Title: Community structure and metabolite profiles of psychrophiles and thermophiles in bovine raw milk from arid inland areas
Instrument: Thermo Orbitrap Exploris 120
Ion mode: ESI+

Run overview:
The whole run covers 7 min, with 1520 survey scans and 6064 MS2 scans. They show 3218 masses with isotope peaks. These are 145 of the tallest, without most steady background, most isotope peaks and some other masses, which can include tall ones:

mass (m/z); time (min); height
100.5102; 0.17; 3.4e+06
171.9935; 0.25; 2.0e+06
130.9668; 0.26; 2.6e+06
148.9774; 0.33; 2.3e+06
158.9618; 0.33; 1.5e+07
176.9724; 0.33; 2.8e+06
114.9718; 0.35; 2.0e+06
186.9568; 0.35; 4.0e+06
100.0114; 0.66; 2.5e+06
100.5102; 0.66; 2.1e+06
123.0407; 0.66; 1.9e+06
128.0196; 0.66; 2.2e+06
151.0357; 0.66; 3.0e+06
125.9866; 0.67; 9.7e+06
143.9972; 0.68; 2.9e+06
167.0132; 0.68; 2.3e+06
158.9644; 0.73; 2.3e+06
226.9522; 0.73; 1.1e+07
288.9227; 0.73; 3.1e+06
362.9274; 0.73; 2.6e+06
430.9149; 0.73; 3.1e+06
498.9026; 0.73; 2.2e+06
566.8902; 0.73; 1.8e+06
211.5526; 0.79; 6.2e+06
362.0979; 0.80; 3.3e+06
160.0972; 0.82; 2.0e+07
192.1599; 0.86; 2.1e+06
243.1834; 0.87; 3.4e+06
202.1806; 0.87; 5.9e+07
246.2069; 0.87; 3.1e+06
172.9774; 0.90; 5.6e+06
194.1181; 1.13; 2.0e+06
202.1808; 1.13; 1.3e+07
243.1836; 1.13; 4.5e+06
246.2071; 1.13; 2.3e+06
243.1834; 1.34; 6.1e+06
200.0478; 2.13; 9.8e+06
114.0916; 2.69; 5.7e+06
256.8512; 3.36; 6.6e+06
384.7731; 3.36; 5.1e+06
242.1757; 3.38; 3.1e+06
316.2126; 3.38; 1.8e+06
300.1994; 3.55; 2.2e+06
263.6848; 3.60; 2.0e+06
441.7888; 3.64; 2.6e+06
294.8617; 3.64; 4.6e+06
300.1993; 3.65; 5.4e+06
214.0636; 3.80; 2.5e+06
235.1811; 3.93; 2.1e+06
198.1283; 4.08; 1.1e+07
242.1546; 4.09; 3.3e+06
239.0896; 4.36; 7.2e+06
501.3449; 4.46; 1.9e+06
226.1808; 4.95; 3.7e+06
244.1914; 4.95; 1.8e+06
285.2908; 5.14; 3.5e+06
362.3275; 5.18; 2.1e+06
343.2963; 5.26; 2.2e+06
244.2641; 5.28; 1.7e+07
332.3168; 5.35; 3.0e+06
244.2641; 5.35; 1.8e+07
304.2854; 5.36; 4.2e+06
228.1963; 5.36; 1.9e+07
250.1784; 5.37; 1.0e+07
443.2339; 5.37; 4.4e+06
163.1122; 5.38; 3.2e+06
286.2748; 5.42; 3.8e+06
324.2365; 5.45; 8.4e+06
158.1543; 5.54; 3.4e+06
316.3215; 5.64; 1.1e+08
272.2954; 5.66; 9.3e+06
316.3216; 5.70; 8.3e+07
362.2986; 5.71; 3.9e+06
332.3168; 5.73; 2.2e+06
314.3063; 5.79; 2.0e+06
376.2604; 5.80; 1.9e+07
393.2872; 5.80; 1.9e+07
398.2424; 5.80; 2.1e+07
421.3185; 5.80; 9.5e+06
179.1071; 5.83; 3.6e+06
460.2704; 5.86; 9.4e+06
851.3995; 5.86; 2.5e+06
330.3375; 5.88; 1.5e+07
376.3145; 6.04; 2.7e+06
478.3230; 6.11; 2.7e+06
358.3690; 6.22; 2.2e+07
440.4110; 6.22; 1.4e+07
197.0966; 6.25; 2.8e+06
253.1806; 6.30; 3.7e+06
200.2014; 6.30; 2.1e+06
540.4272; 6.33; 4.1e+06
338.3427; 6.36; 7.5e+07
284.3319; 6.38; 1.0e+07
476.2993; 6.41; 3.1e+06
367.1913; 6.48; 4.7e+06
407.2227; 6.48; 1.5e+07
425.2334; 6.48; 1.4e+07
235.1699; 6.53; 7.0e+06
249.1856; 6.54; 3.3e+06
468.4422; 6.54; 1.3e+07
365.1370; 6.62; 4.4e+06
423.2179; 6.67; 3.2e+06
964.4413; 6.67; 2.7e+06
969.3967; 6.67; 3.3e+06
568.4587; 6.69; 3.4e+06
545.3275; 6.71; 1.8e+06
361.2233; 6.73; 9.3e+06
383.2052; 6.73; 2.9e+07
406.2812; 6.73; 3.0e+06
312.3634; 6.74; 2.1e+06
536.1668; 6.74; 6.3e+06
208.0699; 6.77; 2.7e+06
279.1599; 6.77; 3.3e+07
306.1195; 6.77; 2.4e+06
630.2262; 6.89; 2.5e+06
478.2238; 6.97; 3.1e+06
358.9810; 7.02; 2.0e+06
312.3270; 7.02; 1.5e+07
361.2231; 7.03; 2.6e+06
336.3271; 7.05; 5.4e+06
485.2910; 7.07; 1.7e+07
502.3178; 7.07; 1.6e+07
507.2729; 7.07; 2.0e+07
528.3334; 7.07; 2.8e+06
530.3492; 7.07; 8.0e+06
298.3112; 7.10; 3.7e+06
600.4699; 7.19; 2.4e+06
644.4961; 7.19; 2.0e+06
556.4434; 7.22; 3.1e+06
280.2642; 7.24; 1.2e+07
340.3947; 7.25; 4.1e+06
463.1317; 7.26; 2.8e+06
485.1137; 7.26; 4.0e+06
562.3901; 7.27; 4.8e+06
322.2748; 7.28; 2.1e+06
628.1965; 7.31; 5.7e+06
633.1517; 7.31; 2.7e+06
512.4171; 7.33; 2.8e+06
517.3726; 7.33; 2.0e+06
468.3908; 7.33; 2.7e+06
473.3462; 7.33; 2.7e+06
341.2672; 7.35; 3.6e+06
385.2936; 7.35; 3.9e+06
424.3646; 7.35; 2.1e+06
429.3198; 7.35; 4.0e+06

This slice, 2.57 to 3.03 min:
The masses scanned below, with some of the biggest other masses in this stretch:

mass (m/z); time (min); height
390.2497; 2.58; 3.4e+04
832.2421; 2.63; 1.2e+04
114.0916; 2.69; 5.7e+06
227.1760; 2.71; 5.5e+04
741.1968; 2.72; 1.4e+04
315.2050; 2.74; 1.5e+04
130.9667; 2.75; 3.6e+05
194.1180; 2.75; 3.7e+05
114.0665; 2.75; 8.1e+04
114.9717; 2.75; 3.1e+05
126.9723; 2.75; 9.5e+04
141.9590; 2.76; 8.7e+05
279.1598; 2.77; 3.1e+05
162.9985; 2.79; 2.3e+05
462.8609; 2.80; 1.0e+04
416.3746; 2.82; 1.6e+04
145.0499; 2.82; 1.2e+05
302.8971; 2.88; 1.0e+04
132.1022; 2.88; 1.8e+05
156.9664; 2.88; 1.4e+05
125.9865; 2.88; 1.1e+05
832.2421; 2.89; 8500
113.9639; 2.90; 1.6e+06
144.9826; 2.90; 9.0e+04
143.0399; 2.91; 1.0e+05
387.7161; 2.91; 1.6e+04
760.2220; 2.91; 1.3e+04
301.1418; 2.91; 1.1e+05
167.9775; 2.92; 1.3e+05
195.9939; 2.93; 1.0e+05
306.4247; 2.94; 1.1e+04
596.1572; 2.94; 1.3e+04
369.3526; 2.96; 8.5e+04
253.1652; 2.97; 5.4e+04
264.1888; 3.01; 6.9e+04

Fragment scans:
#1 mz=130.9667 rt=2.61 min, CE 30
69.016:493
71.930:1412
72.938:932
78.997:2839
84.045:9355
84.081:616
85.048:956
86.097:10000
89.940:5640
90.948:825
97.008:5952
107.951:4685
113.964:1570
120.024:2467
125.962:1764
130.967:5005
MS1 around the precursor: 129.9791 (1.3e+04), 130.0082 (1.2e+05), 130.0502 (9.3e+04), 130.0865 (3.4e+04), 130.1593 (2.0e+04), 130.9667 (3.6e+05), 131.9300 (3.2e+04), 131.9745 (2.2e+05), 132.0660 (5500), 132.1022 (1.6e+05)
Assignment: No formula scored well. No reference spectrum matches.

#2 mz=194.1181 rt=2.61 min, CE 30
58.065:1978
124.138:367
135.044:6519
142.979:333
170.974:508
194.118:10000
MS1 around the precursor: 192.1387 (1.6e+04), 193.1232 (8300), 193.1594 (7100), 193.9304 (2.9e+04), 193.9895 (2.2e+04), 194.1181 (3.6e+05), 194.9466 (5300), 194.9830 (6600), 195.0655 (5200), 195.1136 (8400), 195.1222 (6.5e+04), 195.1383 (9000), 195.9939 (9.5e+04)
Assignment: Tentatively (4-carboxyphenyl)methyl-trimethylazanium, C[N+](C)(C)Cc1ccc(C(=O)O)cc1 (C11H16NO2, [M]+).
Peak assignments:
194.118 = precursor
135.044 = C8H7O2+ (C3H9N lost)
58.065 = C3H8N+
Possible structures for C11H16NO2 [M]+ (probability):
(4-carboxyphenyl)methyl-trimethylazanium, C[N+](C)(C)Cc1ccc(C(=O)O)cc1: 0.57
(3-carboxyphenyl)methyl-trimethylazanium, C[N+](C)(C)Cc1cccc(C(=O)O)c1: 0.06
other: 0.37

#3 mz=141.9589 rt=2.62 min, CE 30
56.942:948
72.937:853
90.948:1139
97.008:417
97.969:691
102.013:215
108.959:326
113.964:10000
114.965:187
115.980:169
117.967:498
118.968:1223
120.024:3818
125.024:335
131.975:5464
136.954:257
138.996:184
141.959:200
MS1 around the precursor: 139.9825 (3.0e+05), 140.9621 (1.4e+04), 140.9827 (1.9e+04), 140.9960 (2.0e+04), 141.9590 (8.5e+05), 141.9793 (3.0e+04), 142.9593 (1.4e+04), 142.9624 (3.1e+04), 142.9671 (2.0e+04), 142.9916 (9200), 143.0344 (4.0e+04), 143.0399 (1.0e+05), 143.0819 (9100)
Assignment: Reads as inorganic or metal-containing ion.

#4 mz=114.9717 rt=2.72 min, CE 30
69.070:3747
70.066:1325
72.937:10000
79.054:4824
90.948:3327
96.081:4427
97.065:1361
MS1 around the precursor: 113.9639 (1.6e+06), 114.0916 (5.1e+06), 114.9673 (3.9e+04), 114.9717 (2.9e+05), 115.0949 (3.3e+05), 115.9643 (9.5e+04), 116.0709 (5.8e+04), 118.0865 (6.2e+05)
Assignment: Reads as inorganic or metal-containing ion. This scan alone may not settle the call. The spectrum may be mixed.

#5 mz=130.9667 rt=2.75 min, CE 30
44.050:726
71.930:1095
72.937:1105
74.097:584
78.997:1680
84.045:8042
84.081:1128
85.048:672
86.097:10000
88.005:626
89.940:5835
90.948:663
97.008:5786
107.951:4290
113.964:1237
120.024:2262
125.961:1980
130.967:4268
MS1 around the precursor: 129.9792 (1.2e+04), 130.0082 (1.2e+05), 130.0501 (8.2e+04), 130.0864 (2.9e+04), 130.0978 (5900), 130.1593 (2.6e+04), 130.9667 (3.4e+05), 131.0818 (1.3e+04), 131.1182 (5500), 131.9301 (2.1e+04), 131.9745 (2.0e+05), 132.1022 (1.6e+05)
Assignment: No formula scored well. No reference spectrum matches.

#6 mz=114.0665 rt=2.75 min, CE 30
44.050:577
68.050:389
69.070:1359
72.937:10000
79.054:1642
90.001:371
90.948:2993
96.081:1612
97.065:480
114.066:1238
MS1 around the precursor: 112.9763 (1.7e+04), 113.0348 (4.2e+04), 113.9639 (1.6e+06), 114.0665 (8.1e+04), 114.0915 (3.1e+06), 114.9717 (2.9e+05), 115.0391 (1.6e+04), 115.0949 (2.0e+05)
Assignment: Best ion formula, uncertain: C4H8N3O+. The spectrum may be mixed.

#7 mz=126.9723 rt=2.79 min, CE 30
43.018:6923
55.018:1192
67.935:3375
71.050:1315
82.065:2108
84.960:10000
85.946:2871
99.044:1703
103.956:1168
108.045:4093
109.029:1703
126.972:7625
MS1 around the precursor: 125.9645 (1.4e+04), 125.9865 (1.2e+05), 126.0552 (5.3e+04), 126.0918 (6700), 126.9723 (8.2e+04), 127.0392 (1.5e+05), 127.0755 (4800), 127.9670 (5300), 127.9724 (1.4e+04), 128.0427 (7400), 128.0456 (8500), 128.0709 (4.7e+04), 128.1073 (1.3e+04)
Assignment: Reads as inorganic or metal-containing ion. The spectrum may be mixed.

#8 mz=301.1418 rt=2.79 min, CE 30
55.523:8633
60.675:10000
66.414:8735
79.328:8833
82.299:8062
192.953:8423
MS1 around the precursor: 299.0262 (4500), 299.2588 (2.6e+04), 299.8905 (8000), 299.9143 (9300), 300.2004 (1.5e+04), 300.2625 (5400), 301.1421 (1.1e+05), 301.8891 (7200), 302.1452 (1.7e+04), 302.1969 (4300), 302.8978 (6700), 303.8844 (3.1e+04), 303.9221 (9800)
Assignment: Ion formula C16H22NaO4+; adduct and structure open. Another ion of the same compound would help confirm this. Some main peaks are unassigned, so the spectrum may be mixed.

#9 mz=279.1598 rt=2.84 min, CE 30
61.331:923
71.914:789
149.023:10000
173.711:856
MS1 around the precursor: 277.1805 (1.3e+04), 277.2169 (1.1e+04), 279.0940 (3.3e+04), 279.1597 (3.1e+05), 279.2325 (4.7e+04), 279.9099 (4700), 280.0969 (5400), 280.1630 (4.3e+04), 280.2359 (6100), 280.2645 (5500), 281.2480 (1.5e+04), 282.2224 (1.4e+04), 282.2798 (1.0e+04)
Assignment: Likely formula C16H22O4 ([M+H]+, ion C16H23O4+). Likely class: Benzene and substituted derivatives. This scan alone may not settle the call.
Peak assignments:
149.023 = C8H5O3+

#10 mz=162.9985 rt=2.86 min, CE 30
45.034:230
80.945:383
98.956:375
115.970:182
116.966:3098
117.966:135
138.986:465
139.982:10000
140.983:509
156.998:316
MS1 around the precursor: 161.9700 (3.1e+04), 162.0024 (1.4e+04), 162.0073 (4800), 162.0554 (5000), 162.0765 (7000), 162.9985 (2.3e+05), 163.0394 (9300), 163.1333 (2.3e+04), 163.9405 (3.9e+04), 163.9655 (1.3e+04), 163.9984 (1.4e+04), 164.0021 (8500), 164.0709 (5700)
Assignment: Reads as inorganic or metal-containing ion.

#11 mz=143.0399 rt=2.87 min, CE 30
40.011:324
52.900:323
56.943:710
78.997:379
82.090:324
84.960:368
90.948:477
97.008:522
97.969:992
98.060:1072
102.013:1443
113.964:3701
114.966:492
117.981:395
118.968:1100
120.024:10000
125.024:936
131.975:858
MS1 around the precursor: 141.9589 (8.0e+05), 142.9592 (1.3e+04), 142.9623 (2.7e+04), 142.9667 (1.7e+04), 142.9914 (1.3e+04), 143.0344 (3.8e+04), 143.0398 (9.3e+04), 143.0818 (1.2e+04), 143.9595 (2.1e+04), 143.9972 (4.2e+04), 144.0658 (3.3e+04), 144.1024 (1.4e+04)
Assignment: Low-mass fragments fit 98.060 C5H8NO+. No formula scored well. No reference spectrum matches. The spectrum may be mixed.

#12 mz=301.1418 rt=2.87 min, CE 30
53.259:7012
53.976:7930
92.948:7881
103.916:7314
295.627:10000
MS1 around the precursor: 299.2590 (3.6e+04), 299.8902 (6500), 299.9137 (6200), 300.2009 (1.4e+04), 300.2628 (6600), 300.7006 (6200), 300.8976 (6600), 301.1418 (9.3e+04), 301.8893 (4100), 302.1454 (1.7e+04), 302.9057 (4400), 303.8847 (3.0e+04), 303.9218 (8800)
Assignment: Ion formula C16H22NaO4+; adduct and structure open. Another ion of the same compound would help confirm this. Some main peaks are unassigned, so the spectrum may be mixed.

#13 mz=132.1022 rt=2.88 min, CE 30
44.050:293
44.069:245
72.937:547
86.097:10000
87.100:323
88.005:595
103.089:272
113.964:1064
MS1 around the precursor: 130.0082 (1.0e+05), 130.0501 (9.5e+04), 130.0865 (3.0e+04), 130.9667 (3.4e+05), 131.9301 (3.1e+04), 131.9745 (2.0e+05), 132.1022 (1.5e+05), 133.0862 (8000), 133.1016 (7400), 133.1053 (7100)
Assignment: [M+H]+ of C6H13NO2; a weak lead is Leucine, CC(C)CC(N)C(=O)O or something close to it. Likely class: Carboxylic acids and derivatives. The spectrum may be mixed.
Peak assignments:
86.097 = C5H12N+ (CH2O2 lost)

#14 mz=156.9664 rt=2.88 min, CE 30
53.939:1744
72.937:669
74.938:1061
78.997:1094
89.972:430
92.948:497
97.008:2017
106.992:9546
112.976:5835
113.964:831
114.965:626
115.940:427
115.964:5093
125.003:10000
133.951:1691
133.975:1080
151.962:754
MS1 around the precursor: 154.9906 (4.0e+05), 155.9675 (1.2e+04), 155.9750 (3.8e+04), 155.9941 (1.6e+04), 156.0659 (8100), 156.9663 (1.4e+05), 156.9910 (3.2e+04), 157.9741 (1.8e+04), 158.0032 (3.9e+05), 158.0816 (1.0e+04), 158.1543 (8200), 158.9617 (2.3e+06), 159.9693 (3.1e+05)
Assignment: Reads as inorganic or metal-containing ion.

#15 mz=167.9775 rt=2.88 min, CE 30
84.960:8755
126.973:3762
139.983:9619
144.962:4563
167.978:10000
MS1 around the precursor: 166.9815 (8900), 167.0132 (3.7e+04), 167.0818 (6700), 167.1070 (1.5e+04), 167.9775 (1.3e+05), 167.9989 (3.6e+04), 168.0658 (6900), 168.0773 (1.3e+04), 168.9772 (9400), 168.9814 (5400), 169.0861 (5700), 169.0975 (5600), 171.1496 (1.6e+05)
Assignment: Reads as inorganic or metal-containing ion.

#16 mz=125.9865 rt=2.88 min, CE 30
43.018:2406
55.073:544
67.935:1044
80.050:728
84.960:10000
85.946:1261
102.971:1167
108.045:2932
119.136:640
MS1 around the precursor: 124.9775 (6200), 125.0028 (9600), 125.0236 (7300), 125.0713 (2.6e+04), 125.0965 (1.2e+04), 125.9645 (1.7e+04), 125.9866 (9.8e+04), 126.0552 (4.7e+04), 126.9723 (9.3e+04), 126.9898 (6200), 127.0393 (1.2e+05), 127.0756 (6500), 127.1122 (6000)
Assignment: Reads as inorganic or metal-containing ion.

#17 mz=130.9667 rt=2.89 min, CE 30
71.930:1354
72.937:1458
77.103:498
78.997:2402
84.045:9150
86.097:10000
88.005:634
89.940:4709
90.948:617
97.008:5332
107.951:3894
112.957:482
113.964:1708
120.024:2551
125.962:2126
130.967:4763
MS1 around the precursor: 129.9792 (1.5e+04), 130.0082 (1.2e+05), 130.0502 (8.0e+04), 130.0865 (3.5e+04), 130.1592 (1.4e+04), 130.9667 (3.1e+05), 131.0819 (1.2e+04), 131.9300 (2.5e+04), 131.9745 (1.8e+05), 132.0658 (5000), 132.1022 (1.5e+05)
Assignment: No formula scored well. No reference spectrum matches.

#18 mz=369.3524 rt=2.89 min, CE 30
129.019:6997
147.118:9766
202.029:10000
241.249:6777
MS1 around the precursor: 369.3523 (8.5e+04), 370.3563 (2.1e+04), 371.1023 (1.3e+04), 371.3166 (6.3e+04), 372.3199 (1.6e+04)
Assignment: Best ion formula, uncertain: C27H45+. This scan alone may not settle the call. Some main peaks are unassigned, so the spectrum may be mixed.

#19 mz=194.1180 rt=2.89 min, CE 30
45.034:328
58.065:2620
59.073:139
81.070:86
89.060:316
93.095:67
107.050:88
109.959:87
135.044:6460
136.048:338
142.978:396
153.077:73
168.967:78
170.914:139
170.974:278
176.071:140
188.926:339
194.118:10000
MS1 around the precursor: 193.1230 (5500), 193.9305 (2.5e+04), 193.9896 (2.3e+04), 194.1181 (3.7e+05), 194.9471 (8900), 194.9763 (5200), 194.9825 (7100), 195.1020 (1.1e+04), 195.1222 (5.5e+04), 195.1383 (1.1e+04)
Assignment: Tentatively (4-carboxyphenyl)methyl-trimethylazanium, C[N+](C)(C)Cc1ccc(C(=O)O)cc1 (C11H16NO2, [M]+).
Peak assignments:
194.118 = precursor
135.044 = C8H7O2+ (C3H9N lost)
58.065 = C3H8N+
45.034 = C2H5O+
Possible structures for C11H16NO2 [M]+ (probability):
(4-carboxyphenyl)methyl-trimethylazanium, C[N+](C)(C)Cc1ccc(C(=O)O)cc1: 0.56
(3-carboxyphenyl)methyl-trimethylazanium, C[N+](C)(C)Cc1cccc(C(=O)O)c1: 0.06
other: 0.38

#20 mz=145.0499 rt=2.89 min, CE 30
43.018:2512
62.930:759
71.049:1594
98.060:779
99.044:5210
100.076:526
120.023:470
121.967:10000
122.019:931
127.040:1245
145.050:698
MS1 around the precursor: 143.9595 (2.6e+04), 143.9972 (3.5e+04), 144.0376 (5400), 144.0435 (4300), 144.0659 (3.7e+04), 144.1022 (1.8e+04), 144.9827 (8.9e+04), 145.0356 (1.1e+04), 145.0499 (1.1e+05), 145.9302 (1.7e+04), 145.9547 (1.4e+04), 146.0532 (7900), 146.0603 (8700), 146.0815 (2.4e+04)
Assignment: Ion formula C6H9O4+; adduct and structure open.
Peak assignments:
145.050 = precursor
127.040 = C6H7O3+ (H2O lost)
99.044 = C5H7O2+ (CH2O2 lost)
71.049 = C4H7O+ (C2H2O3 lost)
43.018 = C2H3O+

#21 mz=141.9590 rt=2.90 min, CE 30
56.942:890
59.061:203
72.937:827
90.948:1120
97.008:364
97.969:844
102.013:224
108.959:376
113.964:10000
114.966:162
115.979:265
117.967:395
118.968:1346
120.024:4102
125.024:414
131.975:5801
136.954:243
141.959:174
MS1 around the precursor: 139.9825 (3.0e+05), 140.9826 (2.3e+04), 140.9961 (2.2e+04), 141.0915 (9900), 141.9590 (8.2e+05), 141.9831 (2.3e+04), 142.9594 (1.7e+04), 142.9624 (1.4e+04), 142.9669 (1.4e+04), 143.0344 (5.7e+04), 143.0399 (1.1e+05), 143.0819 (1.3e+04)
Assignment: Reads as inorganic or metal-containing ion.

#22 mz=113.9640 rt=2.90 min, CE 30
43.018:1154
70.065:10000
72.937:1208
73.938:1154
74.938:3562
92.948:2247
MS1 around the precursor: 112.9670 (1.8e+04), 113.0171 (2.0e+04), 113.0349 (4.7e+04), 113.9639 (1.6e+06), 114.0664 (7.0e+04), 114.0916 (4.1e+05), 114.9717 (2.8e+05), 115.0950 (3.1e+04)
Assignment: Reads as inorganic or metal-containing ion.

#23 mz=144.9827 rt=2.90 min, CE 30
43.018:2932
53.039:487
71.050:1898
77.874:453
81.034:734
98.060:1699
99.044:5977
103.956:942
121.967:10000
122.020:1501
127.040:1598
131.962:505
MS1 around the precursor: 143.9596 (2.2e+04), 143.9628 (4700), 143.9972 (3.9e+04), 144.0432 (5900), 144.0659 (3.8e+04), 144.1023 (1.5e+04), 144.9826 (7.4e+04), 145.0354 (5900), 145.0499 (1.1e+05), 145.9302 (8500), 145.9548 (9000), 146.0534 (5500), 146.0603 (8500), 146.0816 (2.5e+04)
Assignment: Reads as inorganic or metal-containing ion. The spectrum may be mixed.

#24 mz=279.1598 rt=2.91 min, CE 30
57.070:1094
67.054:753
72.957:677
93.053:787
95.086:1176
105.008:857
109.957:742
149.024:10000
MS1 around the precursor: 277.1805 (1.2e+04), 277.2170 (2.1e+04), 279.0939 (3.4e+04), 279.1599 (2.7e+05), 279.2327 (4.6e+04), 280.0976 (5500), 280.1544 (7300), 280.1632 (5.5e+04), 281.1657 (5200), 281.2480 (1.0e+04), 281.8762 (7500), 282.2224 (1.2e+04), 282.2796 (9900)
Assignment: [M+H]+ of C16H22O4; a weak lead is Dibutyl phthalate, CCCCOC(=O)c1ccccc1C(=O)OCCCC or something close to it. Likely class: Benzene and substituted derivatives.
Peak assignments:
149.024 = C8H5O3+
95.086 = C7H11+
67.054 = C5H7+
57.070 = C4H9+

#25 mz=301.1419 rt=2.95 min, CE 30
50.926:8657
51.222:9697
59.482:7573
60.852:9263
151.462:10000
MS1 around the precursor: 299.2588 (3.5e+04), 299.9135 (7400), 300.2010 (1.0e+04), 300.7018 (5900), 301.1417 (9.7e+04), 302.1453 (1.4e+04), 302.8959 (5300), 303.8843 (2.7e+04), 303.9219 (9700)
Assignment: Ion formula C16H22NaO4+; adduct and structure open. Another ion of the same compound would help confirm this. Some main peaks are unassigned, so the spectrum may be mixed.

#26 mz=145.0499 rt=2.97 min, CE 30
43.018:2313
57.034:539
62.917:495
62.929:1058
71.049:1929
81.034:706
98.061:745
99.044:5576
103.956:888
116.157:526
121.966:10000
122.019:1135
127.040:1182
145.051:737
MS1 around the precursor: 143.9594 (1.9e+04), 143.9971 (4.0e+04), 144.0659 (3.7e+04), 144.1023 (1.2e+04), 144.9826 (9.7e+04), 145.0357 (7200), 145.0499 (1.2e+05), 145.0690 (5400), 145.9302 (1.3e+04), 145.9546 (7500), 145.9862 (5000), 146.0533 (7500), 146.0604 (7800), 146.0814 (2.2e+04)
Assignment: Ion formula C6H9O4+; adduct and structure open. Some main peaks are unassigned, so the spectrum may be mixed.

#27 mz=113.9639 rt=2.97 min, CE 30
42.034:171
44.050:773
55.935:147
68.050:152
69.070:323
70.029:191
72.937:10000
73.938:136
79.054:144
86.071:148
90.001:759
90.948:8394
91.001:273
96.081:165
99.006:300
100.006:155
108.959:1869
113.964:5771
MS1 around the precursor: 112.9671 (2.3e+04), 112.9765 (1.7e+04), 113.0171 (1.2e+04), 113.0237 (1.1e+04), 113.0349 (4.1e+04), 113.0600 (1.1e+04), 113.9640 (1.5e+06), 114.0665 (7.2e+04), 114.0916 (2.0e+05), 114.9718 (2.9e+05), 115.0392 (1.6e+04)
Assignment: Reads as iron adduct ion (FeC2H4NO+).

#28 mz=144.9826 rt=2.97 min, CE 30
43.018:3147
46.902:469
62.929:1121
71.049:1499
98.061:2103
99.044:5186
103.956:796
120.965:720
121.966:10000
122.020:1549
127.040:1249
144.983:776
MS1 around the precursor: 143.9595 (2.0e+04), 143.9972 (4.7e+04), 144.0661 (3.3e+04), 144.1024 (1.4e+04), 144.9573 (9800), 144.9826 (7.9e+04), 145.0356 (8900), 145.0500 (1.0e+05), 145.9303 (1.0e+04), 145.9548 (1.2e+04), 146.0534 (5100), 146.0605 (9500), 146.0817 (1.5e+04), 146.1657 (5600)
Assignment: Reads as inorganic or metal-containing ion. This scan alone may not settle the call. The spectrum may be mixed.

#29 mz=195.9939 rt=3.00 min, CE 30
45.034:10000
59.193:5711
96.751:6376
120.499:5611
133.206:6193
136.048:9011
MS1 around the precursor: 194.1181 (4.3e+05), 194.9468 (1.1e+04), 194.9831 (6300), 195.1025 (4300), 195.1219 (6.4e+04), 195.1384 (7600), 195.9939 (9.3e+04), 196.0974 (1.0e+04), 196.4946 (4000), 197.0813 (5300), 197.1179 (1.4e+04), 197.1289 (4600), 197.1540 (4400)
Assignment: Reads as inorganic or metal-containing ion. This scan alone may not settle the call.

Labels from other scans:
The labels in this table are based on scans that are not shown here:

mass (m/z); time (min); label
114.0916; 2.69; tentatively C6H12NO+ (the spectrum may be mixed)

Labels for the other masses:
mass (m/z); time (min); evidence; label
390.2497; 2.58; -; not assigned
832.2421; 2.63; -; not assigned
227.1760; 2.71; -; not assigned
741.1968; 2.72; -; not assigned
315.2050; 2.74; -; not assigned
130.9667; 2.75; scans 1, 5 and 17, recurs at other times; not assigned (perhaps background, or a peak's tail)
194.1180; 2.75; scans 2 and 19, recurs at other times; tentatively (4-carboxyphenyl)methyl-trimethylazanium, C11H16NO2 [M]+, usually a lab contaminant (perhaps background, or a peak's tail)
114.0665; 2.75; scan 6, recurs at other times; tentatively C4H8N3O+ (the spectrum may be mixed) (perhaps background, or a peak's tail)
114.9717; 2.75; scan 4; probably an inorganic or metal-containing ion
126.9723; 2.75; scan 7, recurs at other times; probably an inorganic or metal-containing ion (perhaps background, or a peak's tail)
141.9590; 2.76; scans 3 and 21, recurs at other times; probably an inorganic or metal-containing ion (perhaps background, or a peak's tail)
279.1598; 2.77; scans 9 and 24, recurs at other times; tentatively Dibutyl phthalate or an isomer, C16H22O4 [M+H]+, usually a lab contaminant (perhaps background, or a peak's tail)
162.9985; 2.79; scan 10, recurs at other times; probably an inorganic or metal-containing ion (perhaps background, or a peak's tail)
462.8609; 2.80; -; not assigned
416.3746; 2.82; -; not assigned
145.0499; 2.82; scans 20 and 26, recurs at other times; C6H9O4+ (perhaps background, or a peak's tail)
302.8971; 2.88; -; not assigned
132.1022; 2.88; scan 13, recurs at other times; tentatively Leucine or an isomer, C6H13NO2 [M+H]+ (the spectrum may be mixed) (perhaps background, or a peak's tail)
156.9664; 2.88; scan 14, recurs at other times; probably an inorganic or metal-containing ion (perhaps background, or a peak's tail)
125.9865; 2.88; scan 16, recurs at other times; probably an inorganic or metal-containing ion (perhaps background, or a peak's tail)
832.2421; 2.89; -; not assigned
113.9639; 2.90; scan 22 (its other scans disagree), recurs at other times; probably an inorganic or metal-containing ion (perhaps background, or a peak's tail)
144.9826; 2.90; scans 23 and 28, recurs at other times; probably an inorganic or metal-containing ion (perhaps background, or a peak's tail)
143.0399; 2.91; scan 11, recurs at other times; not assigned (perhaps background, or a peak's tail)
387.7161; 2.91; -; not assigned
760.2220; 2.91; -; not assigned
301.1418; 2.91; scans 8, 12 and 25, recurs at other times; probably C16H22NaO4+ (the spectrum may be mixed) (perhaps background, or a peak's tail)
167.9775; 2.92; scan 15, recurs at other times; probably an inorganic or metal-containing ion (perhaps background, or a peak's tail)
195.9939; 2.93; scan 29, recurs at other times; probably an inorganic or metal-containing ion (perhaps background, or a peak's tail)
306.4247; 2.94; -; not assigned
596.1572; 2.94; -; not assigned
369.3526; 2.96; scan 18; tentatively C27H45+ (the spectrum may be mixed)
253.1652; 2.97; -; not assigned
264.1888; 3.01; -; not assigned